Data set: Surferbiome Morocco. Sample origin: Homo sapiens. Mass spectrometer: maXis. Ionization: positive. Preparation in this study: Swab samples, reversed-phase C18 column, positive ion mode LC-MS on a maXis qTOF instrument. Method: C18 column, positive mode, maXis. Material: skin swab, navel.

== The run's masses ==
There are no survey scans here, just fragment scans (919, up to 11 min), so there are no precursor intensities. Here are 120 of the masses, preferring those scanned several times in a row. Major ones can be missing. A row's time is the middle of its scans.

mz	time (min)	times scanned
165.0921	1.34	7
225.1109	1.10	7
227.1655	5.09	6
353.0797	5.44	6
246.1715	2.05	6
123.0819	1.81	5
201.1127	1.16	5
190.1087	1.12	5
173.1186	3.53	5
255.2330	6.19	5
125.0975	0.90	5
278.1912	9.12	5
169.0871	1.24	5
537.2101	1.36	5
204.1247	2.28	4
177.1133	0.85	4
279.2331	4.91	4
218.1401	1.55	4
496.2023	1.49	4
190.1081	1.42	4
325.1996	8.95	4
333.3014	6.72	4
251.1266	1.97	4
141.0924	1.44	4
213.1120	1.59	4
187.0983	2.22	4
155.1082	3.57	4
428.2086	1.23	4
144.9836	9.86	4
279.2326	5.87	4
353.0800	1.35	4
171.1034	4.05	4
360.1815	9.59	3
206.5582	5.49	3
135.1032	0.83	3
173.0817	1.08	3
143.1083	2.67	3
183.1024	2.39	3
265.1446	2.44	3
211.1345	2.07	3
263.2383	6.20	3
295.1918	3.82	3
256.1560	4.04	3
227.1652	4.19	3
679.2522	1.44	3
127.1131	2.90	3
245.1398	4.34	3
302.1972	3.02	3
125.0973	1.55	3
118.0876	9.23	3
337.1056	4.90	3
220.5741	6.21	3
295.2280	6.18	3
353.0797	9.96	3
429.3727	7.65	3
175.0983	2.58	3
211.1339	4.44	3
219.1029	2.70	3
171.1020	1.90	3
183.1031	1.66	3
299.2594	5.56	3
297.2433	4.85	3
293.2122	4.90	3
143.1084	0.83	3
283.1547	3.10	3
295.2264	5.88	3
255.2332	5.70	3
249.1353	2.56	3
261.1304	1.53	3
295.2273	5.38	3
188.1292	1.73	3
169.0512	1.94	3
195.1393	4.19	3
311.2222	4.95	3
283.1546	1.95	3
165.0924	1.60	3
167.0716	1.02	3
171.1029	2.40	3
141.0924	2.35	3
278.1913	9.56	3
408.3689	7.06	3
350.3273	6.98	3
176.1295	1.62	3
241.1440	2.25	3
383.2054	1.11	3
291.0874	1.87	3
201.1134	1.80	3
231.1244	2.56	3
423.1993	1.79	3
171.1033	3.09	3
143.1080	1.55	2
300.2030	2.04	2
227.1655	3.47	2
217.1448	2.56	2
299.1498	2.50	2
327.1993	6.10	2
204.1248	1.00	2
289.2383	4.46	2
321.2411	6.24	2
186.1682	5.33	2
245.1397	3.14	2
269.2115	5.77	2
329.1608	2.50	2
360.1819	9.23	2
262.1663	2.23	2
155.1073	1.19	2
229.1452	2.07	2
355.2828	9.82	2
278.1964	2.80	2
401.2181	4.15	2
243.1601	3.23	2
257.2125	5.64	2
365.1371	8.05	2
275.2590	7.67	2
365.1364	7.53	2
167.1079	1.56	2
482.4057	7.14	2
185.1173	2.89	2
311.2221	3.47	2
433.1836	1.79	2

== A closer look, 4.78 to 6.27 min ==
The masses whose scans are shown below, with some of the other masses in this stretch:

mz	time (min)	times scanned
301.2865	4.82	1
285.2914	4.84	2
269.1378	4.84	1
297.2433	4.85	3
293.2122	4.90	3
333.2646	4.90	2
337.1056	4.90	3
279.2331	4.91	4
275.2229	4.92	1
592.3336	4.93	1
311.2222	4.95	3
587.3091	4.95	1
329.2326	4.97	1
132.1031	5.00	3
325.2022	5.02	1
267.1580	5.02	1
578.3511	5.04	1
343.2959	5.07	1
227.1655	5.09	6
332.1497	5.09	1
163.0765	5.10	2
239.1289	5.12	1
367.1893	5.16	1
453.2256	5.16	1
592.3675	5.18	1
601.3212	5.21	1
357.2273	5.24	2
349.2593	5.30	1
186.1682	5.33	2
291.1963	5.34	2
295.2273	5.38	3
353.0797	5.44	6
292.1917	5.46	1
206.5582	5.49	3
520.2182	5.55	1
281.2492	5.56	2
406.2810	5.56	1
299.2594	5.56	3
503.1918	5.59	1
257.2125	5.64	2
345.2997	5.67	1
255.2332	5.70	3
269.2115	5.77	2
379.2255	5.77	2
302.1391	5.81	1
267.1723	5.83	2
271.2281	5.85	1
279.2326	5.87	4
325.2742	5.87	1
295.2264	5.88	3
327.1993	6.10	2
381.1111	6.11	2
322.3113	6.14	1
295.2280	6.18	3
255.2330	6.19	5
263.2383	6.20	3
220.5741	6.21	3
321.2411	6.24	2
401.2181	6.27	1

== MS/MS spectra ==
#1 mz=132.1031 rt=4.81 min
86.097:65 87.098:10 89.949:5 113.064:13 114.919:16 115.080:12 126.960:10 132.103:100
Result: Ion C6H14NO2+, likely [M+H]+ of C6H13NO2; structure open. Estimated probability 0.92. Likely class: Carboxylic acids and derivatives. A better scan would help confirm this.
Ranked candidates for C6H13NO2 [M+H]+: Leucine, CC(C)CC(N)C(=O)O (45%) | Isoleucine, CCC(C)C(N)C(=O)O (7%) | not listed (48%)
Peak formulas, by exact mass: 86.097: C5H12N+ (loss of CH2O2) | 132.103: precursor

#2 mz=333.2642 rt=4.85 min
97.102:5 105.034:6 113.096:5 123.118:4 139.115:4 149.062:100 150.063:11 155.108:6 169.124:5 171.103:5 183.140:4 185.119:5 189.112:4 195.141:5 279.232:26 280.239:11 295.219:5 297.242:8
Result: Mass differences fit 3 H2O to 279.232. Low-mass fragments fit 97.102 C7H13+. Formula candidates: C18H37O5+ 0.45.

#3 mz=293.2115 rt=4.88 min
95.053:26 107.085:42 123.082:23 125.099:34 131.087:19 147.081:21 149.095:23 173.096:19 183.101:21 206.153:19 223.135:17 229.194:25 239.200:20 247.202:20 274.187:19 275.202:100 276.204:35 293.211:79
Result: Ion formula probably C18H29O3+.

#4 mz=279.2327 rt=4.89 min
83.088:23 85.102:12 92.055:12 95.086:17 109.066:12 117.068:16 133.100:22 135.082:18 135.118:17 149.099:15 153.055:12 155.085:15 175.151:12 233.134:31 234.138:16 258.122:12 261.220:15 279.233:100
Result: Ion formula C18H31O2+; adduct and structure open. A better scan would help confirm this.

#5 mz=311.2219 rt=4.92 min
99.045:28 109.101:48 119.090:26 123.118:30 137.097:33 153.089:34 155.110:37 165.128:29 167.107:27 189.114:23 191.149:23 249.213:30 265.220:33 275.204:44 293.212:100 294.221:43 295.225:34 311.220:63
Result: Mass differences fit H2O to 293.212. Formula candidates: C18H31O4+ 0.86. If C18H31O4+: peaks explained: 293.212 C18H29O3+, 275.204 C18H27O2+, 265.220 C17H29O2+, 189.114 C9H17O4+, 167.107 C10H15O2+, 165.128 C11H17O+, 137.097 C9H13O+, 123.118 C9H15+, 109.101 C8H13+, 99.045 C5H7O2+.

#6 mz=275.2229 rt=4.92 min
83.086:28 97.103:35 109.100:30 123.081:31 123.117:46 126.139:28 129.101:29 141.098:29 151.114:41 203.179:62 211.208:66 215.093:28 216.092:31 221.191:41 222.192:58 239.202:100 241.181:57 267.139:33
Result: Mass differences fit 2 H2O to 239.202, 3 H2O to 221.191, CH2O2 + H2O to 211.208. Low-mass fragments fit 97.103 C7H13+, 83.086 C6H11+. Formula candidates: C15H31O4+ 0.31.

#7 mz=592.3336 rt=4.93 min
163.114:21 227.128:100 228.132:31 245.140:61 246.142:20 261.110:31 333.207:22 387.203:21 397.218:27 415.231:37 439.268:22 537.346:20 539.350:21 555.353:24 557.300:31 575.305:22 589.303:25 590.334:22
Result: Mass differences fit NH3 to 575.305, H2O + NH3 to 557.300.

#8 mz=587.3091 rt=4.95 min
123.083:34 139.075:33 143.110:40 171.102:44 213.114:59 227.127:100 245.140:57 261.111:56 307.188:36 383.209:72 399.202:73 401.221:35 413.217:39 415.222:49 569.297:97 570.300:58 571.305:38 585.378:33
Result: Mass differences fit H2O to 569.297. Formula candidates: C27H48NaO12+ 0.57; C31H48NaO7S+ 0.09. If right, neutral C27H48O12, [M+Na]+. If C27H48NaO12+: fragment formulas: 569.297 C27H46NaO11+, 415.222 C17H35O11+, 307.188 C16H28NaO4+, 261.111 C13H18NaO4+, 213.114 C11H17O4+, 123.083 C8H11O+.

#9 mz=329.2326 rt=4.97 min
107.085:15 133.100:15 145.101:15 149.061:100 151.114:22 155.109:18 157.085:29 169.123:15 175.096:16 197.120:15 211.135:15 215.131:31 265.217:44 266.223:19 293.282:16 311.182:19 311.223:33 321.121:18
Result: Ion formula probably C18H33O5+. A better scan would help confirm this.

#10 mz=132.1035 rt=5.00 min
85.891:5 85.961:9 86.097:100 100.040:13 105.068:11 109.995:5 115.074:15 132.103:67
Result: Ion C6H14NO2+, likely [M+H]+ of C6H13NO2; structure open. Estimated probability 0.98.
Ranked candidates for C6H13NO2 [M+H]+: Leucine, CC(C)CC(N)C(=O)O (14%) | Isoleucine, CCC(C)C(N)C(=O)O (6%) | (2-amino-3-methylbutan-2-yl) formate, CC(C)C(C)(N)OC=O (5%) | not listed (75%)
Peak formulas, by exact mass: 86.097: C5H12N+ (loss of CH2O2) | 132.103: precursor

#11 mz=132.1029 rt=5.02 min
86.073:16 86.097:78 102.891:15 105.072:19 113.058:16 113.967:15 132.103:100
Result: Ion C6H14NO2+, likely [M+H]+ of C6H13NO2; structure open. Estimated probability 0.97. Likely class: Carboxylic acids and derivatives.
Ranked candidates for C6H13NO2 [M+H]+: Isoleucine, CCC(C)C(N)C(=O)O (15%) | Leucine, CC(C)CC(N)C(=O)O (6%) | 3-aminopentan-3-yl formate, CCC(N)(CC)OC=O (4%) | not listed (75%)
Peak formulas, by exact mass: 86.097: C5H12N+ (loss of CH2O2) | 132.103: precursor

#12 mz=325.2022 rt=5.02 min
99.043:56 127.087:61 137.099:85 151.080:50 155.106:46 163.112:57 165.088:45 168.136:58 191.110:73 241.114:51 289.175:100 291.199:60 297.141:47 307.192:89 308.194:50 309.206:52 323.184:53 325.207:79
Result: Ion formula probably C18H29O5+. The call may need more than this one scan. Some main peaks are unassigned, so the spectrum may be mixed.

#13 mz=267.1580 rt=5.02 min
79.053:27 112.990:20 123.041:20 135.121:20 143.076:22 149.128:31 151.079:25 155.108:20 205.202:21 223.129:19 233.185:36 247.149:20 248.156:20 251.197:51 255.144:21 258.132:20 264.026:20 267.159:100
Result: Ion formula probably C13H24NaO4+. This ion alone may not settle the call. Some main peaks are unassigned, so the spectrum may be mixed.

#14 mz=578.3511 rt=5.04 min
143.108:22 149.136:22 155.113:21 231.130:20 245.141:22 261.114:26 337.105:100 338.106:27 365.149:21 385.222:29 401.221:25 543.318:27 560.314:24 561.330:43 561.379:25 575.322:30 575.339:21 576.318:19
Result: Mass differences fit NH3 to 561.330, H2O + NH3 to 543.318.

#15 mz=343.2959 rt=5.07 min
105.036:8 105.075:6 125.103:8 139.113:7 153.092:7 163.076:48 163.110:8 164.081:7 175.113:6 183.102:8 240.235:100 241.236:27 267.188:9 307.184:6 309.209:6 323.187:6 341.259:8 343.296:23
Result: Ion formula probably C19H39N2O3+. Estimated probability 0.77.
Peak formulas, by exact mass: 139.113: C9H15O+ | 153.092: C9H13O2+ | 163.076: C10H11O2+ | 163.110: C6H15N2O3+ (loss of C13H24) | 175.113: C12H15O+ | 183.102: C10H15O3+ | 240.235: C15H30NO+ (loss of C4H9NO2) | 343.296: precursor

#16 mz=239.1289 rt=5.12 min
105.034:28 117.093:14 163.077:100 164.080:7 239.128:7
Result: Ion C13H19O4+, likely [M+H]+ of C13H18O4; structure open. Estimated probability 0.96. Likely class: Benzene and substituted derivatives.
Peak formulas, by exact mass: 105.034: C7H5O+ (loss of C6H14O3) | 117.093: C6H13O2+ (loss of C7H6O2) | 163.077: C10H11O2+ (loss of C3H8O2) | 239.128: precursor

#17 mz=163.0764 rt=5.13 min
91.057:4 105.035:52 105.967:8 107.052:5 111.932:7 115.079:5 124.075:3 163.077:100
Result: Ion formula C10H11O2+; adduct and structure open. May be an in-source fragment. Estimated probability 0.96.
Peak formulas, by exact mass: 91.057: C7H7+ (loss of C3H4O2) | 105.035: C7H5O+ (loss of C3H6O) | 163.077: precursor

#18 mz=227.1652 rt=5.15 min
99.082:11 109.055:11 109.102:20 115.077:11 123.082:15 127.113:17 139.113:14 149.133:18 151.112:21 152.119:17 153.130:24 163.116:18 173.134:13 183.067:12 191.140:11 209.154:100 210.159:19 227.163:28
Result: Ion formula C13H23O3+; adduct and structure open. Estimated probability 0.98.
Peak formulas, by exact mass: 99.082: C6H11O+ (loss of C7H12O2) | 109.102: C8H13+ (loss of C5H10O3) | 115.077: C6H11O2+ (loss of C7H12O) | 123.082: C8H11O+ (loss of C5H12O2) | 127.113: C8H15O+ (loss of C5H8O2) | 139.113: C9H15O+ (loss of C4H8O2) | 149.133: C11H17+ (loss of C2H6O3) | 151.112: C10H15O+ (loss of C3H8O2) | 153.130: C10H17O+ (loss of C3H6O2) | 173.134: C13H17+ (loss of 3 H2O) | 209.154: C13H21O2+ (loss of H2O)

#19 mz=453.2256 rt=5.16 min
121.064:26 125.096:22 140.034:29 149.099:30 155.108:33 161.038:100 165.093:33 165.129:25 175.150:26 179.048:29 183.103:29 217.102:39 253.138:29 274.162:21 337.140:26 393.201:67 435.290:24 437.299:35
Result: No confident match or formula.

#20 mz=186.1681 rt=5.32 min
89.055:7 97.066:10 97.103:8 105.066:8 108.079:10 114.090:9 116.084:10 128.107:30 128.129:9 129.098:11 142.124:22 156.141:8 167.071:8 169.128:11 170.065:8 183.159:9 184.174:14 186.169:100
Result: No annotation.

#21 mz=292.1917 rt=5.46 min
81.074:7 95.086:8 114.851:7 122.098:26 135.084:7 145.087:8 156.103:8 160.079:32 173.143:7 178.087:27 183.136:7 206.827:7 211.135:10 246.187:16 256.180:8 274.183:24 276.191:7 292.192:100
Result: Ion C17H26NO3+, likely [M+H]+ of C17H25NO3; structure open.

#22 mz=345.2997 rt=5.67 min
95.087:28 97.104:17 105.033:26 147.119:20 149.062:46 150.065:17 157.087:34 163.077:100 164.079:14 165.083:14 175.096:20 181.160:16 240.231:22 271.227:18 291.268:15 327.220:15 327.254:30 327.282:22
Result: Mass differences fit 3 H2O to 291.268. Low-mass fragments fit 97.104 C7H13+, 95.087 C7H11+. Formula candidates: C20H41O4+ 0.20.

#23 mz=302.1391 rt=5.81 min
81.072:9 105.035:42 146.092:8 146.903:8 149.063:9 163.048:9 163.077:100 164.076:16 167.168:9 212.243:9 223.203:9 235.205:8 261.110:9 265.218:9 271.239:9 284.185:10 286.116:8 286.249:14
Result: Ion formula probably C17H20NO4+. Estimated probability 0.66.
Peak formulas, by exact mass: 81.072: C6H9+ | 105.035: C7H5O+ (loss of C10H15NO3) | 149.063: C9H9O2+ (loss of C8H11NO2) | 163.077: C10H11O2+ (loss of C7H9NO2)

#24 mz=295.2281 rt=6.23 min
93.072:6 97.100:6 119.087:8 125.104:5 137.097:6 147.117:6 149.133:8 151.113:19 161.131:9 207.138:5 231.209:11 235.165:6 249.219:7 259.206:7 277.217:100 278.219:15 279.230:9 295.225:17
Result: Ion formula C18H31O3+; adduct and structure open. Estimated probability 1.00.
Peak formulas, by exact mass: 93.072: C7H9+ | 119.087: C9H11+ (loss of C9H20O3) | 137.097: C9H13O+ (loss of C9H18O2) | 147.117: C11H15+ (loss of C7H16O3) | 149.133: C11H17+ (loss of C7H14O3) | 151.113: C10H15O+ (loss of C8H16O2) | 207.138: C13H19O2+ (loss of C5H12O) | 259.206: C18H27O+ (loss of 2 H2O) | 277.217: C18H29O2+ (loss of H2O)

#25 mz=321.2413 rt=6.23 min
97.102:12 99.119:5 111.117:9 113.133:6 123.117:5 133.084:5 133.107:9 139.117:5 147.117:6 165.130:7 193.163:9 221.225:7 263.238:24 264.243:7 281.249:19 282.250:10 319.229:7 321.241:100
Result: Low-mass fragments fit 113.133 C8H17+, 111.117 C8H15+, 99.119 C7H15+, 97.102 C7H13+. Formula candidates: C20H33O3+ 0.13.

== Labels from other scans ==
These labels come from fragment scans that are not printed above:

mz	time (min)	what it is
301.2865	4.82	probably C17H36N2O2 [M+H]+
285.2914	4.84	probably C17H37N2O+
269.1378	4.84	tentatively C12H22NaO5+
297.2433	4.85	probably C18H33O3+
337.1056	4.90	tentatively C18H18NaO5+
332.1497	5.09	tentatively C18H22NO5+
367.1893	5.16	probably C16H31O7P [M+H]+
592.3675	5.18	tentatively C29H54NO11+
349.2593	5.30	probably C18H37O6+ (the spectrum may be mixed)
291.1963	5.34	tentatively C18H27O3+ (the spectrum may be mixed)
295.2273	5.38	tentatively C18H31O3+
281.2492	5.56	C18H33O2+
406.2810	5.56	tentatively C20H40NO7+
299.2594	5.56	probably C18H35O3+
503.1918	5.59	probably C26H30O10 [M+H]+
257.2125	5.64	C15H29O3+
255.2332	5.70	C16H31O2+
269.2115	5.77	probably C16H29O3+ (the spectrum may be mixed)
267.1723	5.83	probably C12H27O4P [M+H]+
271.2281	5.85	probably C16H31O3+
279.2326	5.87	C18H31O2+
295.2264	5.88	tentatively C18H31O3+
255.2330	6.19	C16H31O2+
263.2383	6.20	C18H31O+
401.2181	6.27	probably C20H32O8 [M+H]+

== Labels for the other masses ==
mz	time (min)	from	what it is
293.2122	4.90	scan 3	tentatively C18H29O3+
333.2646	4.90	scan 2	not assigned
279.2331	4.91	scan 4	probably C18H31O2+
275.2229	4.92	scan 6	not assigned
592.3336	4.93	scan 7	not assigned
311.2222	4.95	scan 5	not assigned
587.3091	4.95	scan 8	not assigned
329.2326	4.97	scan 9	tentatively C18H33O5+
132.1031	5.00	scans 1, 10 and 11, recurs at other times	probably C6H13NO2 [M+H]+ (perhaps background, or a peak's tail)
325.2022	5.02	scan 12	tentatively C18H29O5+ (the spectrum may be mixed)
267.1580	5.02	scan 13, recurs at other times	tentatively C13H24NaO4+ (the spectrum may be mixed) (perhaps background, or a peak's tail)
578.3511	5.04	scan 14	not assigned
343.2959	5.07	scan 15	tentatively C19H39N2O3+
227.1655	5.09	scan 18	C13H23O3+
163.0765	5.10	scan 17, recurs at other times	C10H11O2+ (perhaps background, or a peak's tail)
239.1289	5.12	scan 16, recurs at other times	probably C13H18O4 [M+H]+ (perhaps background, or a peak's tail)
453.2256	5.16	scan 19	not assigned
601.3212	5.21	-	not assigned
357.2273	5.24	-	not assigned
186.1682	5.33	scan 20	not assigned
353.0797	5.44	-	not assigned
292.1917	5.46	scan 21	probably C17H25NO3 [M+H]+
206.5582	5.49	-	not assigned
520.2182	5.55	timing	probably [M+NH4]+ of the molecule that gives 503.1918 (C26H30O10)
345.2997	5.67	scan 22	not assigned
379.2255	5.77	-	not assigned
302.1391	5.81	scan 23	tentatively C17H20NO4+
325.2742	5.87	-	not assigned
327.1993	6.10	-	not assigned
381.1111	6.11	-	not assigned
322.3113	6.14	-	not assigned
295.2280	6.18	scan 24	C18H31O3+
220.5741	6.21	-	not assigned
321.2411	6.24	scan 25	not assigned

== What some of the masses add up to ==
- At 5.59 min, 2 masses probably come from one molecule, C26H30O10: 503.1918 [M+H]+ and 520.2182 [M+NH4]+.